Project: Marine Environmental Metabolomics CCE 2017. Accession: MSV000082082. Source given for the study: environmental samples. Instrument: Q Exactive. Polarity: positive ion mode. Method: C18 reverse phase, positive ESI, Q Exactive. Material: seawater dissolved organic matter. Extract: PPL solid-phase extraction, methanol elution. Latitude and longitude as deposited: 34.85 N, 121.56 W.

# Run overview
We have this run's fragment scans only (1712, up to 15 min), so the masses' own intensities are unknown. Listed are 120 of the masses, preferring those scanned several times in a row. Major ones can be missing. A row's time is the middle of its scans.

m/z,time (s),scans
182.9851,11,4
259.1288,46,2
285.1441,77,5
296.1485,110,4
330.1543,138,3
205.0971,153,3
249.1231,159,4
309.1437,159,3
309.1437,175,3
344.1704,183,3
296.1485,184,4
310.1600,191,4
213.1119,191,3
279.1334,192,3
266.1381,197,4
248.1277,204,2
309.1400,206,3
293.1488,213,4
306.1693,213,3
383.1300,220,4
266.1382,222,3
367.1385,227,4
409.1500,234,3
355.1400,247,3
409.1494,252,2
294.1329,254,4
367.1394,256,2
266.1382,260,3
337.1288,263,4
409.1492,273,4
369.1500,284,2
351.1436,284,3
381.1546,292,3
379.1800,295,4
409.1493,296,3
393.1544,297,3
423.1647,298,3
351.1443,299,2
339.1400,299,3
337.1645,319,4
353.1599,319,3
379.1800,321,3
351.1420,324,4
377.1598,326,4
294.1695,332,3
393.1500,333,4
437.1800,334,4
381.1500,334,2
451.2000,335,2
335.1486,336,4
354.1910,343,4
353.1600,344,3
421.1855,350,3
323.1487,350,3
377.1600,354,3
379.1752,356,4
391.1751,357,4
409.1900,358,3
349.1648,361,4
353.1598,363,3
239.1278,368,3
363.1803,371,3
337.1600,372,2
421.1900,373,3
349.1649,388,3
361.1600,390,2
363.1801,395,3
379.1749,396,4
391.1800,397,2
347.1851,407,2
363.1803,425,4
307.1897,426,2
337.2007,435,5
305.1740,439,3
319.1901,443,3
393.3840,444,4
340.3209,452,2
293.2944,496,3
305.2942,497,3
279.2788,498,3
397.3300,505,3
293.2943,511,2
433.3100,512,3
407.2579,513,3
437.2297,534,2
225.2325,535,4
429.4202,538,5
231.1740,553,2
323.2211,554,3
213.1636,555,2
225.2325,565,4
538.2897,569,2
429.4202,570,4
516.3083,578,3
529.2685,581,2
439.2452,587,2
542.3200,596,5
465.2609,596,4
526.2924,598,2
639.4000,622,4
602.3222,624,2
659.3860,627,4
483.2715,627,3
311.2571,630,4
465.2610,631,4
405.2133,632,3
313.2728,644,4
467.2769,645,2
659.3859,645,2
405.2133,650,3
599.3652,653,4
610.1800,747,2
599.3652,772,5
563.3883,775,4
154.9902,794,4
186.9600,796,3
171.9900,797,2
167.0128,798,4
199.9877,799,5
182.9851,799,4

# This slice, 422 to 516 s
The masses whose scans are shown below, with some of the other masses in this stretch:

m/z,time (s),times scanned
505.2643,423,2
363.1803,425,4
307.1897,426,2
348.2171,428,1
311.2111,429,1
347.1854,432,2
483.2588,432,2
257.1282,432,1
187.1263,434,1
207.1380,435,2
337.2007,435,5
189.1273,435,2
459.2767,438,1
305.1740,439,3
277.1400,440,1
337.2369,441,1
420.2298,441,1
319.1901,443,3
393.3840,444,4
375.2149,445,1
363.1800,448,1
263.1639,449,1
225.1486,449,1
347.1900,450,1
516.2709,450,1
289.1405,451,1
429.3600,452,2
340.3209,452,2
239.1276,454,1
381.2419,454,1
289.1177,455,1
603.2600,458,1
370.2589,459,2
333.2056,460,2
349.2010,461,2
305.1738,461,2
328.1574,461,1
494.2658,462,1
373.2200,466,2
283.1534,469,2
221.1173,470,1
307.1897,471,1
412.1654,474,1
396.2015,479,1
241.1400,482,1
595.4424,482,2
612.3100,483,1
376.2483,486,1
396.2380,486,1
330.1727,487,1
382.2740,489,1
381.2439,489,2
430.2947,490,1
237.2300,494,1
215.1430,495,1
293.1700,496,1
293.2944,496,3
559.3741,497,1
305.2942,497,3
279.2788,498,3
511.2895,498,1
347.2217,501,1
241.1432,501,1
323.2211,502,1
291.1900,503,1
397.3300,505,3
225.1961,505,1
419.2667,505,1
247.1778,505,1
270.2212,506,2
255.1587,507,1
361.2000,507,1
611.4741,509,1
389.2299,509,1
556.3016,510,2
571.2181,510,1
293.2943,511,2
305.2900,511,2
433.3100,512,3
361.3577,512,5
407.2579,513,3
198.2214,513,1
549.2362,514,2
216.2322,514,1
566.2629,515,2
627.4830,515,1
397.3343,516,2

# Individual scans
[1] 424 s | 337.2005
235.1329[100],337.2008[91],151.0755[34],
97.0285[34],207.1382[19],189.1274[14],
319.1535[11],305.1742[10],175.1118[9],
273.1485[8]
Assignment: Composition C19H29O5+; not identified further.
Peak assignments: 97.0285 C5H5O2+; 151.0755 C9H11O2+ (C10H18O3 lost); 175.1118 C12H15O+ (C7H14O4 lost); 189.1274 C13H17O+ (C6H12O4 lost); 207.1382 C13H19O2+ (C6H10O3 lost); 235.1329 C14H19O3+ (C5H10O2 lost); 273.1485 C17H21O3+; 305.1742 C18H25O4+ (CH4O lost); 337.2008 C19H29O5+ (precursor)

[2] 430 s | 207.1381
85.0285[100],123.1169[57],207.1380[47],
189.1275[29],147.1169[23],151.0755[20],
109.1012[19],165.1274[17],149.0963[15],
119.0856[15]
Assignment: Composition C13H19O2+; not identified further.
Peak assignments: 85.0285 C4H5O2+ (C9H14 lost); 109.1012 C8H13+ (C5H6O2 lost); 119.0856 C9H11+ (C4H8O2 lost); 123.1169 C9H15+ (C4H4O2 lost); 147.1169 C11H15+ (C2H4O2 lost); 149.0963 C10H13O+ (C3H6O lost); 151.0755 C9H11O2+ (C4H8 lost); 165.1274 C11H17O+ (C2H2O lost); 189.1275 C13H17O+ (H2O lost); 207.1380 C13H19O2+ (precursor)

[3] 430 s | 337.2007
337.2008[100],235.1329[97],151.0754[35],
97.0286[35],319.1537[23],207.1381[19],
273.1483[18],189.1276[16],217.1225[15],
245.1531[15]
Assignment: Composition C19H29O5+; not identified further.
Peak assignments: 97.0286 C5H5O2+; 151.0754 C9H11O2+ (C10H18O3 lost); 189.1276 C13H17O+ (C6H12O4 lost); 207.1381 C13H19O2+ (C6H10O3 lost); 217.1225 C14H17O2+ (C5H12O3 lost); 235.1329 C14H19O3+ (C5H10O2 lost); 245.1531 C16H21O2+ (C3H8O3 lost); 273.1483 C17H21O3+; 337.2008 C19H29O5+ (precursor)

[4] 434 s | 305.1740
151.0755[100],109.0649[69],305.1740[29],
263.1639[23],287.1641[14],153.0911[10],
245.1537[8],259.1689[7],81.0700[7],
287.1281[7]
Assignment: Composition C18H25O4+; not identified further.
Peak assignments: 81.0700 C6H9+; 109.0649 C7H9O+ (C11H16O3 lost); 151.0755 C9H11O2+ (C9H14O2 lost); 153.0911 C9H13O2+ (C9H12O2 lost); 245.1537 C16H21O2+ (C2H4O2 lost); 259.1689 C17H23O2+ (CH2O2 lost); 263.1639 C16H23O3+ (C2H2O lost); 287.1641 C18H23O3+ (H2O lost); 305.1740 C18H25O4+ (precursor)

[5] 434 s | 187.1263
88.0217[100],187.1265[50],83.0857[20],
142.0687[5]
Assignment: [M+H]+ of C9H18N2S, probably 3-cyclohexyl-1,1-dimethylthiourea, CN(C)C(=S)NC1CCCCC1.
Peak assignments: 83.0857 C6H11+ (piece *C1CCCCC1); 88.0217 C3H6NS+ (C6H13N lost); 142.0687 C7H12NS+ (C2H7N lost); 187.1265 C9H19N2S+ (precursor)
Ranked candidates for C9H18N2S [M+H]+: 3-cyclohexyl-1,1-dimethylthiourea, CN(C)C(=S)NC1CCCCC1 0.76; none of these 0.24

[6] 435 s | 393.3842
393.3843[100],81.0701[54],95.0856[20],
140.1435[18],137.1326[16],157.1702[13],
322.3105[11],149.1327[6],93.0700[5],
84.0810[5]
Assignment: Likely formula C25H48N2O ([M+H]+, ion C25H49N2O+). Likely class: Prenol lipids.
Peak assignments: 81.0701 C6H9+; 84.0810 C5H10N+; 93.0700 C7H9+; 95.0856 C7H11+; 137.1326 C10H17+; 140.1435 C9H18N+; 149.1327 C11H17+; 157.1702 C9H21N2+; 322.3105 C21H40NO+ (C4H9N lost); 393.3843 C25H49N2O+ (precursor)

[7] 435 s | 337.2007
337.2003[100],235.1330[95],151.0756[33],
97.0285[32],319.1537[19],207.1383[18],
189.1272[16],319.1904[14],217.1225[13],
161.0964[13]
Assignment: Composition C19H29O5+; not identified further.
Peak assignments: 97.0285 C5H5O2+; 151.0756 C9H11O2+ (C10H18O3 lost); 161.0964 C11H13O+ (C8H16O4 lost); 189.1272 C13H17O+ (C6H12O4 lost); 207.1383 C13H19O2+ (C6H10O3 lost); 217.1225 C14H17O2+ (C5H12O3 lost); 235.1330 C14H19O3+ (C5H10O2 lost); 319.1904 C19H27O4+ (H2O lost); 337.2003 C19H29O5+ (precursor)

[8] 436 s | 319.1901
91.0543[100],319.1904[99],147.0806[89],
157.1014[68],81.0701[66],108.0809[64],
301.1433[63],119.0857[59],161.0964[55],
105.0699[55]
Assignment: Composition C19H27O4+; not identified further.
Peak assignments: 81.0701 C6H9+; 91.0543 C7H7+; 105.0699 C8H9+; 119.0857 C9H11+; 147.0806 C10H11O+ (C9H16O3 lost); 157.1014 C12H13+ (C7H14O4 lost); 161.0964 C11H13O+ (C8H14O3 lost); 319.1904 C19H27O4+ (precursor)

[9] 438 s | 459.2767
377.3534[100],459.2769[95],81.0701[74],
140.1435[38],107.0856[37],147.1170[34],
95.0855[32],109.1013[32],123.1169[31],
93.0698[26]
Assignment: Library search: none. No formula scored well. Small ions: 147.1170 C11H15+, 140.1435 C9H18N+, 123.1169 C9H15+, 109.1013 C8H13+, 107.0856 C8H11+, 95.0855 C7H11+, 93.0698 C7H9+, 81.0701 C6H9+.

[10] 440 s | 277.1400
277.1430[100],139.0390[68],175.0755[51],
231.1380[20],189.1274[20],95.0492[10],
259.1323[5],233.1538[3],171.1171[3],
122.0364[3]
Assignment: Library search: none. No formula scored well. Small ions: 139.0390 C7H7O3+, 95.0492 C6H7O+.

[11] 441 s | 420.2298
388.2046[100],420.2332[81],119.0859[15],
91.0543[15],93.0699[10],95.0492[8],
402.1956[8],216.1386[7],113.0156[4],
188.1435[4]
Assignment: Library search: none. Formula candidates: C23H35NO4P+, score 0.17. Losses from the precursor: CH4O to 388.2046. Small ions: 119.0859 C9H11+, 95.0492 C6H7O+, 93.0699 C7H9+, 91.0543 C7H7+.

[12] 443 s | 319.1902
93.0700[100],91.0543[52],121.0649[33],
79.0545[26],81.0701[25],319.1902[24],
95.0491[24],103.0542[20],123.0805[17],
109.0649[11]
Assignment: Composition C19H27O4+; not identified further.
Peak assignments: 79.0545 C6H7+; 81.0701 C6H9+; 91.0543 C7H7+; 93.0700 C7H9+; 95.0491 C6H7O+; 103.0542 C8H7+; 109.0649 C7H9O+; 121.0649 C8H9O+ (C11H18O3 lost); 123.0805 C8H11O+ (C11H16O3 lost); 319.1902 C19H27O4+ (precursor)

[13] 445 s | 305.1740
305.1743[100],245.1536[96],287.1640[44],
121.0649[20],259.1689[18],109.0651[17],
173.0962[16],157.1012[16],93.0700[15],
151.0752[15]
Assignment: Composition C18H25O4+; not identified further.
Peak assignments: 93.0700 C7H9+; 109.0651 C7H9O+ (C11H16O3 lost); 121.0649 C8H9O+ (C10H16O3 lost); 151.0752 C9H11O2+ (C9H14O2 lost); 157.1012 C12H13+ (C6H12O4 lost); 173.0962 C12H13O+ (C6H12O3 lost); 245.1536 C16H21O2+ (C2H4O2 lost); 259.1689 C17H23O2+ (CH2O2 lost); 287.1640 C18H23O3+ (H2O lost); 305.1743 C18H25O4+ (precursor)

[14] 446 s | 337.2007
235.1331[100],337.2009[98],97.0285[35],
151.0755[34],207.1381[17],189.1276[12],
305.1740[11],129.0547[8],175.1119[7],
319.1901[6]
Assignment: Likely formula C19H28O5 ([M+H]+, ion C19H29O5+).
Peak assignments: 97.0285 C5H5O2+; 129.0547 C6H9O3+; 151.0755 C9H11O2+ (C10H18O3 lost); 175.1119 C12H15O+ (C7H14O4 lost); 189.1276 C13H17O+ (C6H12O4 lost); 207.1381 C13H19O2+ (C6H10O3 lost); 235.1331 C14H19O3+ (C5H10O2 lost); 305.1740 C18H25O4+ (CH4O lost); 319.1901 C19H27O4+ (H2O lost); 337.2009 C19H29O5+ (precursor)

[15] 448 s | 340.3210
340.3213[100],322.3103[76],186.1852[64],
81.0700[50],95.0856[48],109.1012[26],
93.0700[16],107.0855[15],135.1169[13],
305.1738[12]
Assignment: Ion formula probably C21H42NO2+.
Peak assignments: 81.0700 C6H9+; 93.0700 C7H9+; 95.0856 C7H11+; 107.0855 C8H11+; 109.1012 C8H13+; 135.1169 C10H15+; 186.1852 C11H24NO+ (C10H18O lost); 322.3103 C21H40NO+ (H2O lost); 340.3213 C21H42NO2+ (precursor)

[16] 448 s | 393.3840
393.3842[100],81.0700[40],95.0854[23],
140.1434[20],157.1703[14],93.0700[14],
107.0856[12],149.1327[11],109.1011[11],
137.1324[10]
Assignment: Composition C25H49N2O+; not identified further. Likely class: Prenol lipids.
Peak assignments: 81.0700 C6H9+; 93.0700 C7H9+; 95.0854 C7H11+; 107.0856 C8H11+; 109.1011 C8H13+; 137.1324 C10H17+; 140.1434 C9H18N+; 149.1327 C11H17+; 157.1703 C9H21N2+; 393.3842 C25H49N2O+ (precursor)

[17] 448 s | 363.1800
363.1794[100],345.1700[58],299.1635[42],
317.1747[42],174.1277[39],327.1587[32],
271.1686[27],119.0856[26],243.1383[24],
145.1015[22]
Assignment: Likely formula C20H26O6 ([M+H]+, ion C20H27O6+).
Peak assignments: 119.0856 C9H11+; 243.1383 C16H19O2+ (C4H8O4 lost); 271.1686 C18H23O2+ (C2H4O4 lost); 299.1635 C19H23O3+ (CH2O2 + H2O lost); 317.1747 C19H25O4+ (CH2O2 lost); 327.1587 C20H23O4+ (2 H2O lost); 345.1700 C20H25O5+ (H2O lost); 363.1794 C20H27O6+ (precursor)

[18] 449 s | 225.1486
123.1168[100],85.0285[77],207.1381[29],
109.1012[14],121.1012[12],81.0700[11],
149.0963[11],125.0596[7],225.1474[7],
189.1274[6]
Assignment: Composition C13H21O3+; not identified further.
Peak assignments: 81.0700 C6H9+ (C7H12O3 lost); 85.0285 C4H5O2+ (C9H16O lost); 109.1012 C8H13+ (C5H8O3 lost); 121.1012 C9H13+ (C4H8O3 lost); 123.1168 C9H15+ (C4H6O3 lost); 125.0596 C7H9O2+ (C6H12O lost); 149.0963 C10H13O+ (C3H8O2 lost); 189.1274 C13H17O+ (2 H2O lost); 207.1381 C13H19O2+ (H2O lost); 225.1474 C13H21O3+ (precursor)

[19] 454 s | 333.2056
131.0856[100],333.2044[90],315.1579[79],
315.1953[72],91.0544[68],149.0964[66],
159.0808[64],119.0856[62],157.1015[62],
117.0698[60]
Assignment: Composition C20H29O4+; not identified further.
Peak assignments: 91.0544 C7H7+; 117.0698 C9H9+; 119.0856 C9H11+; 131.0856 C10H11+; 149.0964 C10H13O+ (C10H16O3 lost); 157.1015 C12H13+ (C8H16O4 lost); 159.0808 C11H11O+ (C9H18O3 lost); 315.1953 C20H27O3+ (H2O lost); 333.2044 C20H29O4+ (precursor)

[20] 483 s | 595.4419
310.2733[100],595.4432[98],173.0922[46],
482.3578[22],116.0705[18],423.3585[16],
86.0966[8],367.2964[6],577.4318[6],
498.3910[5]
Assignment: Ion formula probably C32H59N4O6+.
Peak assignments: 86.0966 C5H12N+; 116.0705 C5H10NO2+; 173.0922 C7H13N2O3+; 310.2733 C19H36NO2+; 367.2964 C21H39N2O3+; 423.3585 C25H47N2O3+ (C7H12N2O3 lost); 482.3578 C26H48N3O5+ (C6H11NO lost); 498.3910 C27H52N3O5+ (C5H7NO lost); 577.4318 C32H57N4O5+ (H2O lost); 595.4432 C32H59N4O6+ (precursor)

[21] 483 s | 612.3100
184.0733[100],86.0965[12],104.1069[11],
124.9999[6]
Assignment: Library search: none. No formula scored well. Small ions: 104.1069 C5H14NO+, 86.0965 C5H12N+.

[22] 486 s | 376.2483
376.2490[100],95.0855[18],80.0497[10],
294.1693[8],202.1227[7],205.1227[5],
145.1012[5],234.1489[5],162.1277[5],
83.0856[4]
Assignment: Composition C22H34NO4+; not identified further.
Peak assignments: 80.0497 C5H6N+; 83.0856 C6H11+; 95.0855 C7H11+; 162.1277 C11H16N+; 202.1227 C13H16NO+ (C9H18O3 lost); 205.1227 C13H17O2+ (C9H17NO2 lost); 234.1489 C14H20NO2+ (C8H14O2 lost); 294.1693 C16H24NO4+ (C6H10 lost); 376.2490 C22H34NO4+ (precursor)

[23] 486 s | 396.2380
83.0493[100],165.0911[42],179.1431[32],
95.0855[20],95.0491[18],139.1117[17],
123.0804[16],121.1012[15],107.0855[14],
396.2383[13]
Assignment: Composition C21H34NO6+; not identified further.
Peak assignments: 83.0493 C5H7O+; 95.0491 C6H7O+; 95.0855 C7H11+; 107.0855 C8H11+; 121.1012 C9H13+; 123.0804 C8H11O+; 139.1117 C9H15O+; 165.0911 C10H13O2+; 179.1431 C12H19O+; 396.2383 C21H34NO6+ (precursor)

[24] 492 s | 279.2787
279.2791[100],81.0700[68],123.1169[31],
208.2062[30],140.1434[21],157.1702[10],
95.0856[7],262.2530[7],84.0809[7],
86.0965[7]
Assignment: Ion C18H35N2+; neutral C18H34N2, RDBE 3; structure open.
Peak assignments: 81.0700 C6H9+ (C12H26N2 lost); 84.0809 C5H10N+ (C13H25N lost); 86.0965 C5H12N+ (C13H23N lost); 95.0856 C7H11+ (C11H24N2 lost); 123.1169 C9H15+ (C9H20N2 lost); 140.1434 C9H18N+ (C9H17N lost); 157.1702 C9H21N2+ (C9H14 lost); 208.2062 C14H26N+ (C4H9N lost); 262.2530 C18H32N+ (NH3 lost); 279.2791 C18H35N2+ (precursor)

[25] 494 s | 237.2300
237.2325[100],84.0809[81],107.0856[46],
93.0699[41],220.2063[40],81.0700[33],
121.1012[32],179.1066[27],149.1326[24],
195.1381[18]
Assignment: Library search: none. No formula scored well.

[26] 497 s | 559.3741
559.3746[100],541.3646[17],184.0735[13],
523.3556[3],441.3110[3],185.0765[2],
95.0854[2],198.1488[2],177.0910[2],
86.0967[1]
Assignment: Precursor ion composition C32H51N2O6+; no structure assigned.
Peak assignments: 86.0967 C5H12N+; 95.0854 C7H11+; 177.0910 C11H13O2+; 198.1488 C11H20NO2+; 441.3110 C27H41N2O3+ (C5H10O3 lost); 541.3646 C32H49N2O5+ (H2O lost); 559.3746 C32H51N2O6+ (precursor)

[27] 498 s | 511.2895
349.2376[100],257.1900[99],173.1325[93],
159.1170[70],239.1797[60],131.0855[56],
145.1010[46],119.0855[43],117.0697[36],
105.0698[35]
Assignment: Tentatively the lipid MGMG 18:5 (C27H42O9, [M+H]+).
Peak assignments: 105.0698 C8H9+; 117.0697 C9H9+; 119.0855 C9H11+; 131.0855 C10H11+; 159.1170 C12H15+; 173.1325 C13H17+; 239.1797 C18H23+; 257.1900 C18H25O+; 349.2376 C21H33O4+ (C6H10O5 lost)

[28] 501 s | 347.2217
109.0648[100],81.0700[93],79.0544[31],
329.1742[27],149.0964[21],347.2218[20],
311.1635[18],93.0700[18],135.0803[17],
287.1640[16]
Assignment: Likely formula C21H30O4 ([M+H]+, ion C21H31O4+).
Peak assignments: 79.0544 C6H7+; 81.0700 C6H9+; 93.0700 C7H9+; 109.0648 C7H9O+; 135.0803 C9H11O+; 149.0964 C10H13O+ (C11H18O3 lost); 287.1640 C18H23O3+ (C3H8O lost); 347.2218 C21H31O4+ (precursor)

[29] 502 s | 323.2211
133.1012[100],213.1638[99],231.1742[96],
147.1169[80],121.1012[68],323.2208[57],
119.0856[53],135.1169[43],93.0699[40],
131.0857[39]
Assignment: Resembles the [M+H]+ spectrum of Dihydrotestosterone (CC12CCC3C(CCC4CC(=O)CCC43C)C1CCC2O, m/z 291.2319); the precursor differs by +O2. Likely C19H30O4, observed as [M+H]+. The scaffold is a hypothesis.
Peak assignments: 93.0699 C7H9+; 119.0856 C9H11+; 121.1012 C9H13+; 131.0857 C10H11+ (C9H20O4 lost); 135.1169 C10H15+ (C9H16O4 lost); 147.1169 C11H15+ (C8H16O4 lost); 213.1638 C16H21+; 323.2208 C19H31O4+ (precursor)

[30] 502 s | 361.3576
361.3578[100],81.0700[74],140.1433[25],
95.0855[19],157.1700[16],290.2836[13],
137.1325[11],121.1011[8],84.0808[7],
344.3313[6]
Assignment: Composition C24H45N2+; not identified further.
Peak assignments: 81.0700 C6H9+; 84.0808 C5H10N+; 95.0855 C7H11+; 121.1011 C9H13+; 137.1325 C10H17+; 140.1433 C9H18N+; 157.1700 C9H21N2+; 290.2836 C20H36N+ (C4H9N lost); 344.3313 C24H42N+ (NH3 lost); 361.3578 C24H45N2+ (precursor)

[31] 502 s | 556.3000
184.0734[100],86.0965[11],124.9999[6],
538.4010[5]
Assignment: Composition C28H47NO8P+; not identified further.
Peak assignments: 86.0965 C5H12N+; 124.9999 C2H6O4P+; 184.0734 C5H15NO4P+

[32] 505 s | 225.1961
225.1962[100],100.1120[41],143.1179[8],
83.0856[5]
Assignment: Best structure, with high confidence: Dicyclohexylurea, O=C(NC1CCCCC1)NC1CCCCC1 (C13H24N2O, [M+H]+).
Peak assignments: 83.0856 C6H11+ (piece *C1CCCCC1); 100.1120 C6H14N+ (piece *NC1CCCCC1); 143.1179 C7H15N2O+ (piece *NC(=O)NC1CCCCC1); 225.1962 C13H25N2O+ (precursor)
Ranked candidates for C13H24N2O [M+H]+: Dicyclohexylurea, O=C(NC1CCCCC1)NC1CCCCC1 0.98; none of these 0.02

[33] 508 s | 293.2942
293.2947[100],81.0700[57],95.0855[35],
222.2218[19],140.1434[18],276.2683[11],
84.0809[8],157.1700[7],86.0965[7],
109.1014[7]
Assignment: Likely formula C19H36N2 ([M+H]+, ion C19H37N2+).
Peak assignments: 81.0700 C6H9+; 84.0809 C5H10N+; 86.0965 C5H12N+; 95.0855 C7H11+ (C12H26N2 lost); 109.1014 C8H13+ (C11H24N2 lost); 140.1434 C9H18N+ (C10H19N lost); 157.1700 C9H21N2+ (C10H16 lost); 222.2218 C15H28N+ (C4H9N lost); 276.2683 C19H34N+ (NH3 lost); 293.2947 C19H37N2+ (precursor)

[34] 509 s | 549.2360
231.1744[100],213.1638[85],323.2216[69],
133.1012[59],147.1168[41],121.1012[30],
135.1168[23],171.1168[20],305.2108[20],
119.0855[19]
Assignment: Tentatively the lipid SQMG 16:4 (C25H40O11S, [M+H]+).
Peak assignments: 119.0855 C9H11+; 121.1012 C9H13+; 135.1168 C10H15+; 147.1168 C11H15+; 171.1168 C13H15+; 213.1638 C16H21+; 231.1744 C16H23O+; 305.2108 C19H29O3+; 323.2216 C19H31O4+

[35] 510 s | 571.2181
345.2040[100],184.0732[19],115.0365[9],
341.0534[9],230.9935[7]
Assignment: Appears at about the same time as scan 34, and the two masses fit one molecule, C25H40O11S, as [M+H]+ there and [M+Na]+ here. Tentatively the lipid SQMG 16:4 (C25H40O11S, [M+Na]+).
Peak assignments: 115.0365 C3H8NaO3+; 230.9935 C6H8NaO6S+; 341.0534 C11H17O10S+; 345.2040 C19H30NaO4+

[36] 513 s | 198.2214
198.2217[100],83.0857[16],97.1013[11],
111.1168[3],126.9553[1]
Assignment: Composition C13H28N+; not identified further.
Peak assignments: 83.0857 C6H11+ (C7H17N lost); 97.1013 C7H13+ (C6H15N lost); 111.1168 C8H15+ (C5H13N lost); 198.2217 C13H28N+ (precursor)

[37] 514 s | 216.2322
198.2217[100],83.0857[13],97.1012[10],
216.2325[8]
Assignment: Tentatively the lipid SPB 13:0;O (C13H29NO, [M+H]+).
Peak assignments: 83.0857 C6H11+; 97.1012 C7H13+; 198.2217 C13H28N+ (H2O lost); 216.2325 C13H30NO+ (precursor)

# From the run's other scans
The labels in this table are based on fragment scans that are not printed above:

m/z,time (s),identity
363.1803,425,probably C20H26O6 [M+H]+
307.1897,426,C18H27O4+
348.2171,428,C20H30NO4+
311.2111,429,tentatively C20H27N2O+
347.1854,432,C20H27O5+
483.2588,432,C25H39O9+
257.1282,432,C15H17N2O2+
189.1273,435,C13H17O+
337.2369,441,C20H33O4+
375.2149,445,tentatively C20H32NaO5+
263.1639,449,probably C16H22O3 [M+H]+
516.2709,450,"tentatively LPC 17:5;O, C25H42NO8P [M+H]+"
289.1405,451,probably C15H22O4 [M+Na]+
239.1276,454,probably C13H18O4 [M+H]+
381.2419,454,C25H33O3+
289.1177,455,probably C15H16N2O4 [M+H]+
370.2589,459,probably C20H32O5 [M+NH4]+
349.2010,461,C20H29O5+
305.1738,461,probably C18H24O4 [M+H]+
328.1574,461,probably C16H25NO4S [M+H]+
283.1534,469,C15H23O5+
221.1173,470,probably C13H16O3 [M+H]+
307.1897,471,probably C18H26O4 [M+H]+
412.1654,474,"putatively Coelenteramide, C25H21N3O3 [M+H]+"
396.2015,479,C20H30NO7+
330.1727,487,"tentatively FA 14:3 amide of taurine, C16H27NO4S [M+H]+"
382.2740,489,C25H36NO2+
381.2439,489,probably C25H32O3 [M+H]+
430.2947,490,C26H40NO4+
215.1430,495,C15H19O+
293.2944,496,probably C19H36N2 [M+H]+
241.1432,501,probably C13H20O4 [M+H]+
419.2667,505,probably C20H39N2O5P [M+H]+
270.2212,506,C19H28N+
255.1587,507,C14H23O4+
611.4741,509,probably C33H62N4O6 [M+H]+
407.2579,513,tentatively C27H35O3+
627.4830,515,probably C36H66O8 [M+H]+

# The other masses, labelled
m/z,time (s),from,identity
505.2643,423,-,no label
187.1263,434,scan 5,"likely 3-cyclohexyl-1,1-dimethylthiourea, C9H18N2S [M+H]+"
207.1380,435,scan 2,C13H19O2+
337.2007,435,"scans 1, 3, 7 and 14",probably C19H28O5 [M+H]+
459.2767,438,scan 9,no label
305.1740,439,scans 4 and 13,C18H25O4+
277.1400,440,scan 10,no label
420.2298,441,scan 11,no label
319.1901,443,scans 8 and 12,C19H27O4+
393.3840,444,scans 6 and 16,probably C25H48N2O [M+H]+
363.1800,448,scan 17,probably C20H26O6 [M+H]+
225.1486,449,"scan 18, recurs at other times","C13H21O3+ (perhaps background, or a peak's tail)"
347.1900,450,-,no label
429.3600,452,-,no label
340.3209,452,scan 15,tentatively C21H42NO2+
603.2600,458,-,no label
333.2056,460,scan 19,C20H29O4+
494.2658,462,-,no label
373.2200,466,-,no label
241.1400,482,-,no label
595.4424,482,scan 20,tentatively C32H59N4O6+
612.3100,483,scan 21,no label
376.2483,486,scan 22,C22H34NO4+
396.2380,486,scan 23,C21H34NO6+
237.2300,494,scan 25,no label
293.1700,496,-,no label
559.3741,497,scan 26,C32H51N2O6+
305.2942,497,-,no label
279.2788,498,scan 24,C18H35N2+
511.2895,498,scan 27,"tentatively MGMG 18:5, C27H42O9 [M+H]+"
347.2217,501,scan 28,probably C21H30O4 [M+H]+
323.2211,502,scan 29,probably C19H30O4 [M+H]+
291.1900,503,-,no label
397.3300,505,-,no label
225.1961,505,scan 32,"Dicyclohexylurea, C13H24N2O [M+H]+, usually a lab contaminant"
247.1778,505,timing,"probably [M+Na]+ of the molecule that gives 225.1961 (Dicyclohexylurea), usually a lab contaminant"
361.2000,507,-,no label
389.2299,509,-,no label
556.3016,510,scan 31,C28H47NO8P+
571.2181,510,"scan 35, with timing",probably [M+Na]+ of the molecule that gives 549.2362 (tentatively SQMG 16:4)
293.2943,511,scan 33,probably C19H36N2 [M+H]+
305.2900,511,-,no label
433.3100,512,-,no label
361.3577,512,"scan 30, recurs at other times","C24H45N2+ (perhaps background, or a peak's tail)"
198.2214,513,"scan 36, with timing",probably [M+H-H2O]+ of the molecule that gives 216.2322 (tentatively SPB 13:0;O)
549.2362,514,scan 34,"tentatively SQMG 16:4, C25H40O11S [M+H]+"
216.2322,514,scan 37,"tentatively SPB 13:0;O, C13H29NO [M+H]+"
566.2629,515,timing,probably [M+NH4]+ of the molecule that gives 549.2362 (tentatively SQMG 16:4)
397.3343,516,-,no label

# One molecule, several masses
- At 505 s, 2 masses probably come from one molecule, Dicyclohexylurea (C13H24N2O), usually a lab contaminant: 225.1961 [M+H]+ and 247.1778 [M+Na]+.
- At 514 s, 3 masses probably come from one molecule, tentatively SQMG 16:4 (C25H40O11S): 549.2362 [M+H]+, 571.2181 [M+Na]+ and 566.2629 [M+NH4]+.
- At 514 s, 2 masses probably come from one molecule, tentatively SPB 13:0;O (C13H29NO): 216.2322 [M+H]+ and 198.2214 [M+H-H2O]+.